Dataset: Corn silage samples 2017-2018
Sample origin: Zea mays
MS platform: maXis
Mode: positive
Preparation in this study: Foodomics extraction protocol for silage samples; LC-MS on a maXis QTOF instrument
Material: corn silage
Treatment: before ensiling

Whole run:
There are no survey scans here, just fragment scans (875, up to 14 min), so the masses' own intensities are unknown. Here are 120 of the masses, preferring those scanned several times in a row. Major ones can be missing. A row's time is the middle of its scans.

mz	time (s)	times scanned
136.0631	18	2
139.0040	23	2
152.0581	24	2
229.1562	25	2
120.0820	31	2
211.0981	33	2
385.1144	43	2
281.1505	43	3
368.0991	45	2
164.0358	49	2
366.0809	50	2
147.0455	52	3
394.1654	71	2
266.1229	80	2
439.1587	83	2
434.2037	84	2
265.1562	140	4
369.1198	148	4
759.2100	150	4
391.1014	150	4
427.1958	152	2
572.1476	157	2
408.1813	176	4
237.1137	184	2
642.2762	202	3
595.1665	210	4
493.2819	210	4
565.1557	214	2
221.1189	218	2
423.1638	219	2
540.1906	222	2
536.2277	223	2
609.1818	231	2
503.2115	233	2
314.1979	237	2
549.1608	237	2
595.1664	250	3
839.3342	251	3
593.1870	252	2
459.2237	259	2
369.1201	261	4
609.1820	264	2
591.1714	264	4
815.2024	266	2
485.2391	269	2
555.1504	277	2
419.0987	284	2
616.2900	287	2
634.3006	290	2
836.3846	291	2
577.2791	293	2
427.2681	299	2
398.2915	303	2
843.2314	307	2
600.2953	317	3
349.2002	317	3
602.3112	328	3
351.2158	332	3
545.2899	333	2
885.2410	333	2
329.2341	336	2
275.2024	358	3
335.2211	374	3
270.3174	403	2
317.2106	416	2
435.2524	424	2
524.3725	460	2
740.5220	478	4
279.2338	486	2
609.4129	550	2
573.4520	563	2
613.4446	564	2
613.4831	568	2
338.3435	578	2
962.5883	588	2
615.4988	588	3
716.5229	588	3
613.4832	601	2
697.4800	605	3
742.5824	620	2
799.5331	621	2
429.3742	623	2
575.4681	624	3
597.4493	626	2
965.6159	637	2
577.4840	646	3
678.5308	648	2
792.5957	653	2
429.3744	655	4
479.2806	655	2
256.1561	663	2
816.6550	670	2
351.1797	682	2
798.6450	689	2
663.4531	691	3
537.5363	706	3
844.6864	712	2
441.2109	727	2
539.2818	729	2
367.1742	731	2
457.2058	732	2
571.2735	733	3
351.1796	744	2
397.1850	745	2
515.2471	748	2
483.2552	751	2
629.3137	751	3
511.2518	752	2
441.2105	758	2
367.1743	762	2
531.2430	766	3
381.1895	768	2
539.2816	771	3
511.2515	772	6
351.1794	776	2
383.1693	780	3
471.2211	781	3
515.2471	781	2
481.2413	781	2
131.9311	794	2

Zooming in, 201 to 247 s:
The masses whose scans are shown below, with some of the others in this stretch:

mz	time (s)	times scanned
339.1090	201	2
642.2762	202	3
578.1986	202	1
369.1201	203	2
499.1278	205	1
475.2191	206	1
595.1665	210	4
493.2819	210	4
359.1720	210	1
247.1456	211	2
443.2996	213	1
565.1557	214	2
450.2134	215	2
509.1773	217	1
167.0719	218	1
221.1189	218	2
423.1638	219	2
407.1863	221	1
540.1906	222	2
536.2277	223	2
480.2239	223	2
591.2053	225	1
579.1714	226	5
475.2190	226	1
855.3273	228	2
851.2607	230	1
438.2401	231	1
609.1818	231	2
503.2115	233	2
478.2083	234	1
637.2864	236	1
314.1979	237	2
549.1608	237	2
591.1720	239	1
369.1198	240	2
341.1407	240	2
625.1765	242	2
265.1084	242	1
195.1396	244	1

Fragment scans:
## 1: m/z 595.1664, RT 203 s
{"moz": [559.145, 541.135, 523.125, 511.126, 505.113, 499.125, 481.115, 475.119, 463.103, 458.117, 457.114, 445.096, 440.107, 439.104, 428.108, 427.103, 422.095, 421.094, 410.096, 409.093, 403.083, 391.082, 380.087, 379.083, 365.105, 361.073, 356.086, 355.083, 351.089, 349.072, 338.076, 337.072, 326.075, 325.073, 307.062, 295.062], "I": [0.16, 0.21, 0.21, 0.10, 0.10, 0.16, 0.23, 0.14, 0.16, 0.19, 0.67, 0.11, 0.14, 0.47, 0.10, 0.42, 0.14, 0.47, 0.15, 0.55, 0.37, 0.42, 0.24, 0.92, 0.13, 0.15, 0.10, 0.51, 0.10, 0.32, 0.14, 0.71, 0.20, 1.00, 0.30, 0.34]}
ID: C27H30O15, seen as [M+H]+. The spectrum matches Vicenin 2, O=c1cc(-c2ccc(O)cc2)oc2c(C3OC(CO)C(O)C(O)C3O)c(O)c(C3OC(CO)C(O)C(O)C3O)c(O)c12 (MSI level 2). The isomer 5,7-dihydroxy-3-(4-hydroxyphenyl)-6,8-bis[3,4,5-trihydroxy-6-(hydroxymethyl)oxan-2-yl]chromen-4-one (O=c1c(-c2ccc(O)cc2)coc2c(C3OC(CO)C(O)C(O)C3O)c(O)c(C3OC(CO)C(O)C(O)C3O)c(O)c12) fits about as well.
Peak formulas, by exact mass: 295.062: C17H11O5+ | 307.062: C18H11O5+ | 325.073: C18H13O6+ | 337.072: C19H13O6+ | 351.089: C20H15O6+ | 355.083: C19H15O7+ | 365.105: C21H17O6+ | 457.114: C23H21O10+ | 463.103: C25H19O9+ | 481.115: C25H21O10+ | 499.125: C25H23O11+ | 511.126: C26H23O11+ | 523.125: C27H23O11+ | 541.135: C27H25O12+ (loss of 3 H2O)

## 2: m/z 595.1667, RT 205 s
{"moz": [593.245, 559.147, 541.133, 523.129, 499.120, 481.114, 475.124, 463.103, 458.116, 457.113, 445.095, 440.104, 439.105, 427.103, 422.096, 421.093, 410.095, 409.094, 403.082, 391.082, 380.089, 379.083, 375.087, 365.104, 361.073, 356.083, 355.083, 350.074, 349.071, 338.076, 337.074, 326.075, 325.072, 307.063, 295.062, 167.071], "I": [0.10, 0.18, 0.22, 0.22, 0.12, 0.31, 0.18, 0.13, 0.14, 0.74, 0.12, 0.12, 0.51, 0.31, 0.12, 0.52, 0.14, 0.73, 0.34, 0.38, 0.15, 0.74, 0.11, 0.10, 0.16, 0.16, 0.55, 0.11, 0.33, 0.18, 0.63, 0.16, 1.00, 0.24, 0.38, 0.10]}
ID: [M+H]+, C27H30O15, O=c1cc(-c2ccc(O)cc2)oc2c(C3OC(CO)C(O)C(O)C3O)c(O)c(C3OC(CO)C(O)C(O)C3O)c(O)c12, Vicenin 2 [level 2] Alternative with the same formula: 5,7-dihydroxy-3-(4-hydroxyphenyl)-6,8-bis[3,4,5-trihydroxy-6-(hydroxymethyl)oxan-2-yl]chromen-4-one (O=c1c(-c2ccc(O)cc2)coc2c(C3OC(CO)C(O)C(O)C3O)c(O)c(C3OC(CO)C(O)C(O)C3O)c(O)c12).
Peak formulas, by exact mass: 295.062: C17H11O5+ | 307.063: C18H11O5+ | 325.072: C18H13O6+ | 337.074: C19H13O6+ | 355.083: C19H15O7+ | 365.104: C21H17O6+ | 427.103: C22H19O9+ | 475.124: C23H23O11+ | 481.114: C25H21O10+ | 523.129: C27H23O11+ | 559.147: C27H27O13+ (loss of 2 H2O)

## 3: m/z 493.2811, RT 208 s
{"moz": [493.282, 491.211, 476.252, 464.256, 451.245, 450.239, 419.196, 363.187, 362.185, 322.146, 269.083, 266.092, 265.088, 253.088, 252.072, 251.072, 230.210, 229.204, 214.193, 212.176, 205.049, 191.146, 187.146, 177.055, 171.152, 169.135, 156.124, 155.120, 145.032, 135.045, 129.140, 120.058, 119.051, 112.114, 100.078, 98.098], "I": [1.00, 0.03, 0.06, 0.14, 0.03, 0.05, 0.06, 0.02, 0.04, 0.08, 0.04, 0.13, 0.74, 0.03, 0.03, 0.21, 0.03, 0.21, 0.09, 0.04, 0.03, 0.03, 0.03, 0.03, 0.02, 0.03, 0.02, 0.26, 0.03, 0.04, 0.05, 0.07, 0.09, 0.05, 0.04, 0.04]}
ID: Tentatively O=C1C2c3cc(ccc3OC2c2ccc(O)cc2)C2CC(O)=NCCCN1CCCCNCCCN2 or a related isomer (C28H36N4O4, [M+H]+).
Peak formulas, by exact mass: 98.098: C6H12N+ | 100.078: C5H10NO+ | 112.114: C7H14N+ | 119.051: C8H7O+ | 129.140: C7H17N2+ | 135.045: C8H7O2+ | 155.120: C8H15N2O+ | 169.135: C9H17N2O+ | 177.055: C10H9O3+ | 212.176: C11H22N3O+ | 214.193: C11H24N3O+ | 229.204: C11H25N4O+ | 251.072: C16H11O3+ | 253.088: C16H13O3+ | 265.088: C17H13O3+ | 322.146: C20H20NO3+ | 450.239: C26H32N3O4+ (loss of C2H5N) | 464.256: C27H34N3O4+ (loss of CH3N) | 493.282: C28H37N4O4+ (precursor)
Ranked candidates for C28H36N4O4 [M+H]+: O=C1C2c3cc(ccc3OC2c2ccc(O)cc2)C2CC(O)=NCCCN1CCCCNCCCN2 (0.35) | O=C1CC2NCCCNCCCCN(CCCN1)C(=O)C=Cc1ccc(O)c(c1)Oc1ccc2cc1 (0.12) | O=C1CC2NCCCNCCCCN(CCCN1)C(=O)C1c3c(cccc32)OC1c1ccc(O)cc1 (0.11) | O=C1CC2NCCCCNCCCN(CCCN1)C(=O)C1c3cc2ccc3OC1c1ccc(O)cc1 (0.06) | none of these (0.36)

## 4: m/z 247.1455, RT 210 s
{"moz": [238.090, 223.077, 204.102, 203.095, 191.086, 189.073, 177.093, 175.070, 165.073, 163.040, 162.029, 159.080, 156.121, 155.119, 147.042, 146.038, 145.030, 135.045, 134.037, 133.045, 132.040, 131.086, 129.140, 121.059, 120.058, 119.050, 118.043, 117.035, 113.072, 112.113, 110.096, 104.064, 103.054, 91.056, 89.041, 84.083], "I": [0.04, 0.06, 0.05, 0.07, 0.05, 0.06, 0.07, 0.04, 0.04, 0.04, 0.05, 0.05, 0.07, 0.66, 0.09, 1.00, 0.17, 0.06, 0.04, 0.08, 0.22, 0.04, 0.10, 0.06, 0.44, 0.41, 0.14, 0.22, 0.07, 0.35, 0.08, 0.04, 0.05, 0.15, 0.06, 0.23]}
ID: Formula candidates: C14H19N2O2+ 0.74. Under C14H19N2O2+: assigned product ions: 177.093 C11H13O2+, 155.119 C8H15N2O+, 145.030 C9H5O2+, 135.045 C8H7O2+, 119.050 C8H7O+, 117.035 C8H5O+, 113.072 C5H9N2O+, 112.113 C7H14N+, 110.096 C7H12N+, 103.054 C8H7+, 91.056 C7H7+, 89.041 C7H5+, 84.083 C5H10N+.

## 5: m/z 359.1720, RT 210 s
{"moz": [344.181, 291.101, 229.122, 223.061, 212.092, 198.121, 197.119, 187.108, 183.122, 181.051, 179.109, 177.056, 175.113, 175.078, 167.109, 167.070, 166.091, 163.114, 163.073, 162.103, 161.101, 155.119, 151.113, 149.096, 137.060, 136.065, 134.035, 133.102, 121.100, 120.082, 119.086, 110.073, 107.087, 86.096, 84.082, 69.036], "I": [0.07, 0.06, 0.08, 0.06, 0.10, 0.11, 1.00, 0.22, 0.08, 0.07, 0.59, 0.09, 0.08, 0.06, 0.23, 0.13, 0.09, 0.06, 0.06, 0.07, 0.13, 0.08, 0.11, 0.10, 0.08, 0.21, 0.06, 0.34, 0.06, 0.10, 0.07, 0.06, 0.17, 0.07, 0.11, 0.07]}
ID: Precursor loses C6H10O5 to 197.119, C6H12O6 to 179.109. Low-mass fragments fit 120.082 C8H10N+, 107.087 C8H11+, 86.096 C5H12N+, 84.082 C5H10N+.

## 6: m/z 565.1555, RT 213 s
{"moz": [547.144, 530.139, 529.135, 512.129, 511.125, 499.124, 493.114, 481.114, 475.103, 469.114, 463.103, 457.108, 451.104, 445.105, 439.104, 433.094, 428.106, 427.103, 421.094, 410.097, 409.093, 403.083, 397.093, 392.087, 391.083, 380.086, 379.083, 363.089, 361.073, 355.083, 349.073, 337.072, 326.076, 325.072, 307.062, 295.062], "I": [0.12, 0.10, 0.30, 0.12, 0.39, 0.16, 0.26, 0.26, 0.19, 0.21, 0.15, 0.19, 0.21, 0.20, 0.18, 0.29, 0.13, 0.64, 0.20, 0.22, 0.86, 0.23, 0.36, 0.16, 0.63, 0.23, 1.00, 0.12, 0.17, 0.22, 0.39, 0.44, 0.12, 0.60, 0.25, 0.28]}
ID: Ion formula C26H29O14+; adduct and structure open. This scan alone may not settle the call.
Peak formulas, by exact mass: 295.062: C17H11O5+ | 307.062: C18H11O5+ | 325.072: C18H13O6+ | 337.072: C19H13O6+ | 355.083: C19H15O7+ | 397.093: C21H17O8+ | 403.083: C23H15O7+ | 421.094: C23H17O8+ | 427.103: C22H19O9+ | 433.094: C24H17O8+ | 439.104: C23H19O9+ | 445.105: C18H21O13+ | 451.104: C24H19O9+ | 463.103: C25H19O9+ | 469.114: C24H21O10+ | 475.103: C26H19O9+ | 481.114: C25H21O10+ | 493.114: C26H21O10+ | 499.124: C25H23O11+ | 511.125: C26H23O11+ (loss of 3 H2O) | 529.135: C26H25O12+ (loss of 2 H2O)

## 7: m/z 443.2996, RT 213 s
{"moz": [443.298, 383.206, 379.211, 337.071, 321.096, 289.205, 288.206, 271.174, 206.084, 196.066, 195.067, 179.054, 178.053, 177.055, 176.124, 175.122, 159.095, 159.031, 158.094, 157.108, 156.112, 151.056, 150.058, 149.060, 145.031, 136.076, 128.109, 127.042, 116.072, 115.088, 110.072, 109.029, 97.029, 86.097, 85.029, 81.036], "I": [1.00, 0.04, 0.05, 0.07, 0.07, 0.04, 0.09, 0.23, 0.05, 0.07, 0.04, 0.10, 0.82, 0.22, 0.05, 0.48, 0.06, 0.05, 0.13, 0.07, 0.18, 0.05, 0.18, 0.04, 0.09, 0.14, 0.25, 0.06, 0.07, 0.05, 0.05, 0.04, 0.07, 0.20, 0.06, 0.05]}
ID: Best ion formula, uncertain: C20H39N6O5+.
Peak formulas, by exact mass: 81.036: C5H5O+ | 85.029: C4H5O2+ | 86.097: C5H12N+ | 97.029: C5H5O2+ | 109.029: C6H5O2+ | 110.072: C5H8N3+ | 115.088: C5H11N2O+ | 116.072: C5H10NO2+ | 128.109: C7H14NO+ | 136.076: C8H10NO+ | 145.031: C9H5O2+ | 151.056: C12H7+ | 158.094: C6H12N3O2+ | 177.055: C6H5N6O+ | 178.053: C9H8NO3+ | 206.084: C11H12NO3+ | 288.206: C12H26N5O3+ | 289.205: C15H29O5+ | 443.298: C20H39N6O5+ (precursor)
Ranked candidates for C20H38N6O5 [M+H]+: Leupeptin acid, CC(=O)NC(CC(C)C)C(=O)NC(CC(C)C)C(=O)NC(CCCN=C(N)N)C(=O)O (0.23) | CCC(C)C(NC(C)=O)C(=O)NC(CC(C)C)C(=O)NC(CCCN=C(N)N)C(=O)O (in silico) (0.04) | CCC(C)C(NC(=O)C(CC(C)C)NC(C)=O)C(=O)NC(CCCN=C(N)N)C(=O)O (in silico) (0.03) | none of these (0.70)

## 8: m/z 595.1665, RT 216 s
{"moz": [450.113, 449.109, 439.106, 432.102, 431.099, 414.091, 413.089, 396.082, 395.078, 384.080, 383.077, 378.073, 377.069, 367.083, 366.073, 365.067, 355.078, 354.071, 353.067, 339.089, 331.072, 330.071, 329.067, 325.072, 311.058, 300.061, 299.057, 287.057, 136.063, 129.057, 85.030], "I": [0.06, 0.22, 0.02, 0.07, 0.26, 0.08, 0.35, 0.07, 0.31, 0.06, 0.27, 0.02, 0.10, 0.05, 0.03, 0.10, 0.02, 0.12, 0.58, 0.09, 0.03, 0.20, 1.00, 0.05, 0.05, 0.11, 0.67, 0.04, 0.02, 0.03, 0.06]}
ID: Ion formula C27H31O15+; adduct and structure open.
Peak formulas, by exact mass: 85.030: C4H5O2+ | 287.057: C15H11O6+ | 299.057: C16H11O6+ | 311.058: C17H11O6+ | 325.072: C18H13O6+ | 329.067: C17H13O7+ | 339.089: C19H15O6+ | 353.067: C19H13O7+ | 367.083: C20H15O7+ | 383.077: C20H15O8+ | 413.089: C21H17O9+ | 431.099: C21H19O10+ | 449.109: C21H21O11+

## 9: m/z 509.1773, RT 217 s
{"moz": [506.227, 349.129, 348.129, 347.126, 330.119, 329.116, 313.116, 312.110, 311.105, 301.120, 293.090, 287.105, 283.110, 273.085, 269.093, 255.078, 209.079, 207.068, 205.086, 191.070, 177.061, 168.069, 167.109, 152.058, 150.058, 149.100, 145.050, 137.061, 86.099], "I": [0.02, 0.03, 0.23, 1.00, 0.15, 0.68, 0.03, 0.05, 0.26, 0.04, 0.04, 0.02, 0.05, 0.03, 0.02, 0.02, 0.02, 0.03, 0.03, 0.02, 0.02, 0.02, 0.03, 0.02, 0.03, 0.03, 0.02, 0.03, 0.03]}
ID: Likely formula C23H28N2O11 ([M+H]+, ion C23H29N2O11+).
Peak formulas, by exact mass: 283.110: C16H15N2O3+ | 311.105: C17H15N2O4+ | 329.116: C17H17N2O5+ | 347.126: C17H19N2O6+

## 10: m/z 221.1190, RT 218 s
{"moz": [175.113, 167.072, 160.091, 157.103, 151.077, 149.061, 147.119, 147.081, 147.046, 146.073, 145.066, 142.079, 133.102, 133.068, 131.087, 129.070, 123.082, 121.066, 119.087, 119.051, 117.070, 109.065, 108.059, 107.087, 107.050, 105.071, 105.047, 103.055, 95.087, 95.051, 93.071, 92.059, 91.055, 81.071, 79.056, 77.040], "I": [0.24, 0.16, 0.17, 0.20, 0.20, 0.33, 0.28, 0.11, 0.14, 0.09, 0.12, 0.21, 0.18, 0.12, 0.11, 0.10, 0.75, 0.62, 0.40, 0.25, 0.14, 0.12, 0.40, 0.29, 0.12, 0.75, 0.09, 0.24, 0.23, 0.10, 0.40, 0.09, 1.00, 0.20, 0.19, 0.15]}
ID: Ion formula C13H17O3+; adduct and structure open.
Peak formulas, by exact mass: 77.040: C6H5+ | 79.056: C6H7+ | 81.071: C6H9+ | 91.055: C7H7+ | 93.071: C7H9+ | 95.051: C6H7O+ | 95.087: C7H11+ | 103.055: C8H7+ | 105.071: C8H9+ | 107.050: C7H7O+ | 107.087: C8H11+ | 109.065: C7H9O+ | 117.070: C9H9+ | 119.051: C8H7O+ | 119.087: C9H11+ | 121.066: C8H9O+ | 123.082: C8H11O+ (loss of C5H6O2) | 129.070: C10H9+ (loss of C3H8O3) | 131.087: C10H11+ (loss of C3H6O3) | 133.102: C10H13+ (loss of C3H4O3) | 145.066: C10H9O+ (loss of C3H8O2) | 147.046: C9H7O2+ (loss of C4H10O) | 147.081: C10H11O+ (loss of C3H6O2) | 147.119: C11H15+ (loss of C2H2O3) | 149.061: C9H9O2+ (loss of C4H8O) | 151.077: C9H11O2+ (loss of C4H6O) | 157.103: C12H13+ (loss of CH2O2 + H2O) | 167.072: C9H11O3+ (loss of C4H6) | 175.113: C12H15O+ (loss of CH2O2)

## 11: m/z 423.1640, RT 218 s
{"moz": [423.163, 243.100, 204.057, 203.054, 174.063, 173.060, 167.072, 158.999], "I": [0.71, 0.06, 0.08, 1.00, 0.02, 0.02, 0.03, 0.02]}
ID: Likely formula C19H28O9 ([M+Na]+, ion C19H28NaO9+).
Peak formulas, by exact mass: 203.054: C6H12NaO6+ | 243.100: C13H16NaO3+ | 423.163: C19H28NaO9+ (precursor)

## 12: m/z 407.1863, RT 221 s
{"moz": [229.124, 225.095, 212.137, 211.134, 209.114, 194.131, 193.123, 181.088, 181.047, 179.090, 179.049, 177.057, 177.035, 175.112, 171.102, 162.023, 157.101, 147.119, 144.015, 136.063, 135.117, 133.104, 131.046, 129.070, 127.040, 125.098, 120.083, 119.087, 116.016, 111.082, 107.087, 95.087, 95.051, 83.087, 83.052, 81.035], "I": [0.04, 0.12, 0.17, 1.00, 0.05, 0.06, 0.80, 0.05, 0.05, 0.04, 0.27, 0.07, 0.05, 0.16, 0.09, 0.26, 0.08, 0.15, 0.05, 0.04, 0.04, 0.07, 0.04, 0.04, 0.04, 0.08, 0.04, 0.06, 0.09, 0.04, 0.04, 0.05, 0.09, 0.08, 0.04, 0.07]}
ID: Best ion formula, uncertain: C17H31N2O7S+.
Peak formulas, by exact mass: 81.035: C5H5O+ | 83.087: C6H11+ | 95.051: C6H7O+ | 95.087: C7H11+ | 107.087: C8H11+ | 119.087: C9H11+ | 120.083: C8H10N+ | 125.098: C8H13O+ | 127.040: C6H7O3+ | 131.046: C4H7N2O3+ | 133.104: C10H13+ | 136.063: C4H10NO4+ | 147.119: C11H15+ | 157.101: C12H13+ | 162.023: C5H8NO3S+ | 175.112: C12H15O+ | 177.057: C10H9O3+ | 179.049: C5H11N2O3S+ | 181.047: C4H9N2O6+ | 181.088: C10H13O3+ | 193.123: C12H17O2+ | 211.134: C12H19O3+

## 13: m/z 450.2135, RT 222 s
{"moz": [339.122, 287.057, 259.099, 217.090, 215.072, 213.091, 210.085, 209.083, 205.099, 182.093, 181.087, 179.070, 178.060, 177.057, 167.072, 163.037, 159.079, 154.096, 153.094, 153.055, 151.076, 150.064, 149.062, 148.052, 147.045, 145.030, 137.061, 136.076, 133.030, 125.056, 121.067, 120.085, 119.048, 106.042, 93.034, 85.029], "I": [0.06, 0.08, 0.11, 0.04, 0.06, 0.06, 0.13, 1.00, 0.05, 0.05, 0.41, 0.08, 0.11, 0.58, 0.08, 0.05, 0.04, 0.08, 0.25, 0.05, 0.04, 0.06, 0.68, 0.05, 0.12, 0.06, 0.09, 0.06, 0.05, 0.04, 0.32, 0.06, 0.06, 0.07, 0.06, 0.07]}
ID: Likely formula C23H28O8 ([M+NH4]+, ion C23H32NO8+).
Peak formulas, by exact mass: 85.029: C4H5O2+ | 93.034: C6H5O+ | 121.067: C8H9O+ | 133.030: C8H5O2+ | 137.061: C8H9O2+ | 145.030: C9H5O2+ | 147.045: C9H7O2+ | 149.062: C9H9O2+ | 151.076: C9H11O2+ | 153.055: C8H9O3+ | 153.094: C9H13O2+ | 167.072: C9H11O3+ | 177.057: C10H9O3+ | 181.087: C10H13O3+ | 209.083: C11H13O4+ | 215.072: C13H11O3+ | 259.099: C15H15O4+

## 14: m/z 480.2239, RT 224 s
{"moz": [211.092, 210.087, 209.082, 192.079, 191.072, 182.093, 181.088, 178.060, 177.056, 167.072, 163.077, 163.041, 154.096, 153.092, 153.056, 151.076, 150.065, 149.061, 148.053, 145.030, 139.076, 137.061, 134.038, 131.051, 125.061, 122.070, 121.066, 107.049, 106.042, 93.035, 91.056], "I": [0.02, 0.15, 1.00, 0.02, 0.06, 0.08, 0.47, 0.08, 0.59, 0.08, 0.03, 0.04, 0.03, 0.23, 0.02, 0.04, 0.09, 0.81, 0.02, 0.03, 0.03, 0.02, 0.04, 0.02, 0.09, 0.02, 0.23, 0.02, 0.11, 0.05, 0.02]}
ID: Likely formula C24H30O9 ([M+NH4]+, ion C24H34NO9+).
Peak formulas, by exact mass: 93.035: C6H5O+ | 121.066: C8H9O+ | 125.061: C7H9O2+ | 149.061: C9H9O2+ | 153.092: C9H13O2+ | 167.072: C9H11O3+ | 177.056: C10H9O3+ | 181.088: C10H13O3+ | 191.072: C11H11O3+ | 209.082: C11H13O4+

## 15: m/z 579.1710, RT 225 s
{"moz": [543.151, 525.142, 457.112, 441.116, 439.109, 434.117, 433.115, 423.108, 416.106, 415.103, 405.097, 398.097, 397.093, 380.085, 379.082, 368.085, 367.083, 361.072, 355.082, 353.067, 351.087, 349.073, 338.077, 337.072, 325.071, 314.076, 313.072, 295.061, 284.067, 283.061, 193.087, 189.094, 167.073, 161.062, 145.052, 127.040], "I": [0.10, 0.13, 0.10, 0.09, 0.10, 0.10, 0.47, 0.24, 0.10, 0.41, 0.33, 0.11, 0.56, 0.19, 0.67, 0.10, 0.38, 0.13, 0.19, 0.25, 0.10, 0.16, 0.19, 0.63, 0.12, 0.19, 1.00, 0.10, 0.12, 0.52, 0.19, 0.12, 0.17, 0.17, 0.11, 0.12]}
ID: Likely formula C27H30O14 ([M+H]+, ion C27H31O14+).
Peak formulas, by exact mass: 127.040: C6H7O3+ | 145.052: C6H9O4+ | 161.062: C10H9O2+ | 167.073: C9H11O3+ | 189.094: C12H13O2+ | 193.087: C11H13O3+ | 283.061: C16H11O5+ | 295.061: C17H11O5+ | 313.072: C17H13O6+ | 337.072: C19H13O6+ | 351.087: C20H15O6+ | 353.067: C19H13O7+ | 355.082: C19H15O7+ | 367.083: C20H15O7+ | 397.093: C21H17O8+ | 415.103: C21H19O9+ | 433.115: C21H21O10+ | 439.109: C16H23O14+ | 525.142: C27H25O11+ (loss of 3 H2O) | 543.151: C27H27O12+ (loss of 2 H2O)

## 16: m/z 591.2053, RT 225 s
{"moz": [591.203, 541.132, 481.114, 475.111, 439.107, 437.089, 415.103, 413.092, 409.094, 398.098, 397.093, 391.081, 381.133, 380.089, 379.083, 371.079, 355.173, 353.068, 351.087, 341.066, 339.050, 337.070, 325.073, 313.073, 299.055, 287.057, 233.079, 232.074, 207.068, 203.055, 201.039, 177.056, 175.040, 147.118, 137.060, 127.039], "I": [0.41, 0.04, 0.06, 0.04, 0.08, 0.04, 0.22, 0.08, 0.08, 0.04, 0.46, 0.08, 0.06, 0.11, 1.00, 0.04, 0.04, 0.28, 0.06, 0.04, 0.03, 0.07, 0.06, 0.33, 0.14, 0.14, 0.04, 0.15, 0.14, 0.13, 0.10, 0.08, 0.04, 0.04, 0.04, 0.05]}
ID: Best ion formula, uncertain: C27H36NaO13+. This spectrum alone may not be enough to confirm it.
Peak formulas, by exact mass: 127.039: C4H8NaO3+ | 147.118: C11H15+ | 177.056: C10H9O3+ | 201.039: C6H10NaO6+ | 203.055: C6H12NaO6+ | 207.068: C11H11O4+ | 337.070: C17H14NaO6+ | 351.087: C18H16NaO6+ | 353.068: C17H14NaO7+ | 371.079: C17H16NaO8+ | 381.133: C20H22NaO6+ | 397.093: C19H18NaO8+ | 413.092: C19H18NaO9+ | 415.103: C19H20NaO9+
Ranked candidates for C27H36O13 [M+Na]+: Guaiacylglycerol beta-sinapyl ether 7-O-glucoside, COc1cc(C(OC2OC(CO)C(O)C(O)C2O)C(CO)Oc2c(OC)cc(C=CCO)cc2OC)ccc1O (0.34) | COc1cc(C=CCO)ccc1OC(CO)C(OC1OC(CO)C(O)C(O)C1O)c1cc(OC)c(O)c(OC)c1 (0.04) | none of these (0.62)

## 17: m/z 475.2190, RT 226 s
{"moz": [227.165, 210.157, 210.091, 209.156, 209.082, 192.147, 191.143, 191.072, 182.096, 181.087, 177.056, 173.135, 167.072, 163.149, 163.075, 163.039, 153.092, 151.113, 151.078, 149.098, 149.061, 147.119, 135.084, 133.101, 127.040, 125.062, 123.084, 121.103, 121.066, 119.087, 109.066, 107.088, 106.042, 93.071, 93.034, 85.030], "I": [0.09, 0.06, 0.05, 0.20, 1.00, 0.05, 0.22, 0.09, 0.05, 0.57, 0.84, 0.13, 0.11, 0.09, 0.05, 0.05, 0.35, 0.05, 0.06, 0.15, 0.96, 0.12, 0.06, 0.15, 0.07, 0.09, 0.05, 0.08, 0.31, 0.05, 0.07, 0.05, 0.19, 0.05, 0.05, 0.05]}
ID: Best ion formula, uncertain: C22H35O11+. This spectrum alone may not be enough to confirm it.
Peak formulas, by exact mass: 85.030: C4H5O2+ | 93.034: C6H5O+ | 93.071: C7H9+ | 107.088: C8H11+ | 109.066: C7H9O+ | 119.087: C9H11+ | 121.066: C8H9O+ | 121.103: C9H13+ | 125.062: C7H9O2+ | 127.040: C6H7O3+ | 133.101: C10H13+ | 147.119: C11H15+ | 149.061: C9H9O2+ | 149.098: C10H13O+ | 151.078: C9H11O2+ | 151.113: C10H15O+ | 153.092: C9H13O2+ | 163.039: C9H7O3+ | 163.149: C12H19+ | 167.072: C9H11O3+ | 173.135: C13H17+ | 177.056: C10H9O3+ | 181.087: C10H13O3+ | 191.072: C11H11O3+ | 191.143: C13H19O+ | 209.082: C11H13O4+ | 209.156: C13H21O2+ | 227.165: C13H23O3+

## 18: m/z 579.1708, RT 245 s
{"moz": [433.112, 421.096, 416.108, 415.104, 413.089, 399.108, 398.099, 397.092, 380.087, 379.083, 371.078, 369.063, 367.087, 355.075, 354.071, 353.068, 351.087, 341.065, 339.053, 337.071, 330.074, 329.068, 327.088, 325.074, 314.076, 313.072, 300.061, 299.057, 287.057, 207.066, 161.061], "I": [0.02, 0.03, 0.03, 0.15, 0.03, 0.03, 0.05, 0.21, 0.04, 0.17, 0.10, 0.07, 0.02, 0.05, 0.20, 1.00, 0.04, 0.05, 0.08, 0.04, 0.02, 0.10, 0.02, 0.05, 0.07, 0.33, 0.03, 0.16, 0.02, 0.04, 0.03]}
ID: Ion formula C27H31O14+; adduct and structure open.
Peak formulas, by exact mass: 207.066: C11H11O4+ | 299.057: C16H11O6+ | 313.072: C17H13O6+ | 325.074: C18H13O6+ | 329.068: C17H13O7+ | 339.053: C18H11O7+ | 353.068: C19H13O7+ | 369.063: C19H13O8+ | 371.078: C19H15O8+ | 415.104: C21H19O9+

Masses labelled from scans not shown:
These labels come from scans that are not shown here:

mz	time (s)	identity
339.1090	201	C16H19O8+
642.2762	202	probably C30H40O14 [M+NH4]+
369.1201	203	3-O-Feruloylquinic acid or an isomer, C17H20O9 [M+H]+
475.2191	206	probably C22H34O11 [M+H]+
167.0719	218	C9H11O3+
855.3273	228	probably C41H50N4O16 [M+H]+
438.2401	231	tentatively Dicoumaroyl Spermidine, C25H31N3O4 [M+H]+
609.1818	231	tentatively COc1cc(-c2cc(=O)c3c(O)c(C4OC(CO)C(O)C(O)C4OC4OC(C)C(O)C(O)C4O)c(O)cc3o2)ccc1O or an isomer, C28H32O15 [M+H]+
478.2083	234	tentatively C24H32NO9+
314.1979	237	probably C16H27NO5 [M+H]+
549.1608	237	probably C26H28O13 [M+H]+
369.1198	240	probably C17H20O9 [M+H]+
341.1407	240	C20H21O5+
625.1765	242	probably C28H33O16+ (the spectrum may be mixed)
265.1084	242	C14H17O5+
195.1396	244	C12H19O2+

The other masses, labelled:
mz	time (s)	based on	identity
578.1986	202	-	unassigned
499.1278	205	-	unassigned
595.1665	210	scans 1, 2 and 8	putatively Vicenin 2 or an isomer, C27H30O15 [M+H]+
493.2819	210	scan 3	tentatively O=C1C2c3cc(ccc3OC2c2ccc(O)cc2)C2CC(O)=NCCCN1CCCCNCCCN2 or an isomer, C28H36N4O4 [M+H]+
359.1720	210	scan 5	unassigned
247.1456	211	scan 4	unassigned
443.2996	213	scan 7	tentatively C20H39N6O5+
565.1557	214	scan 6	probably C26H29O14+
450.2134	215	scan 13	probably C23H28O8 [M+NH4]+
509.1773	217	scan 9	probably C23H28N2O11 [M+H]+
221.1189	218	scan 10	C13H17O3+
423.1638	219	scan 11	probably C19H28O9 [M+Na]+
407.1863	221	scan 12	tentatively C17H31N2O7S+
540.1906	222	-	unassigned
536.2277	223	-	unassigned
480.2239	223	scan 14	probably C24H30O9 [M+NH4]+
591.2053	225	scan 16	tentatively C27H36NaO13+
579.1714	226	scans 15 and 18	probably C27H30O14 [M+H]+
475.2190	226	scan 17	tentatively C22H35O11+
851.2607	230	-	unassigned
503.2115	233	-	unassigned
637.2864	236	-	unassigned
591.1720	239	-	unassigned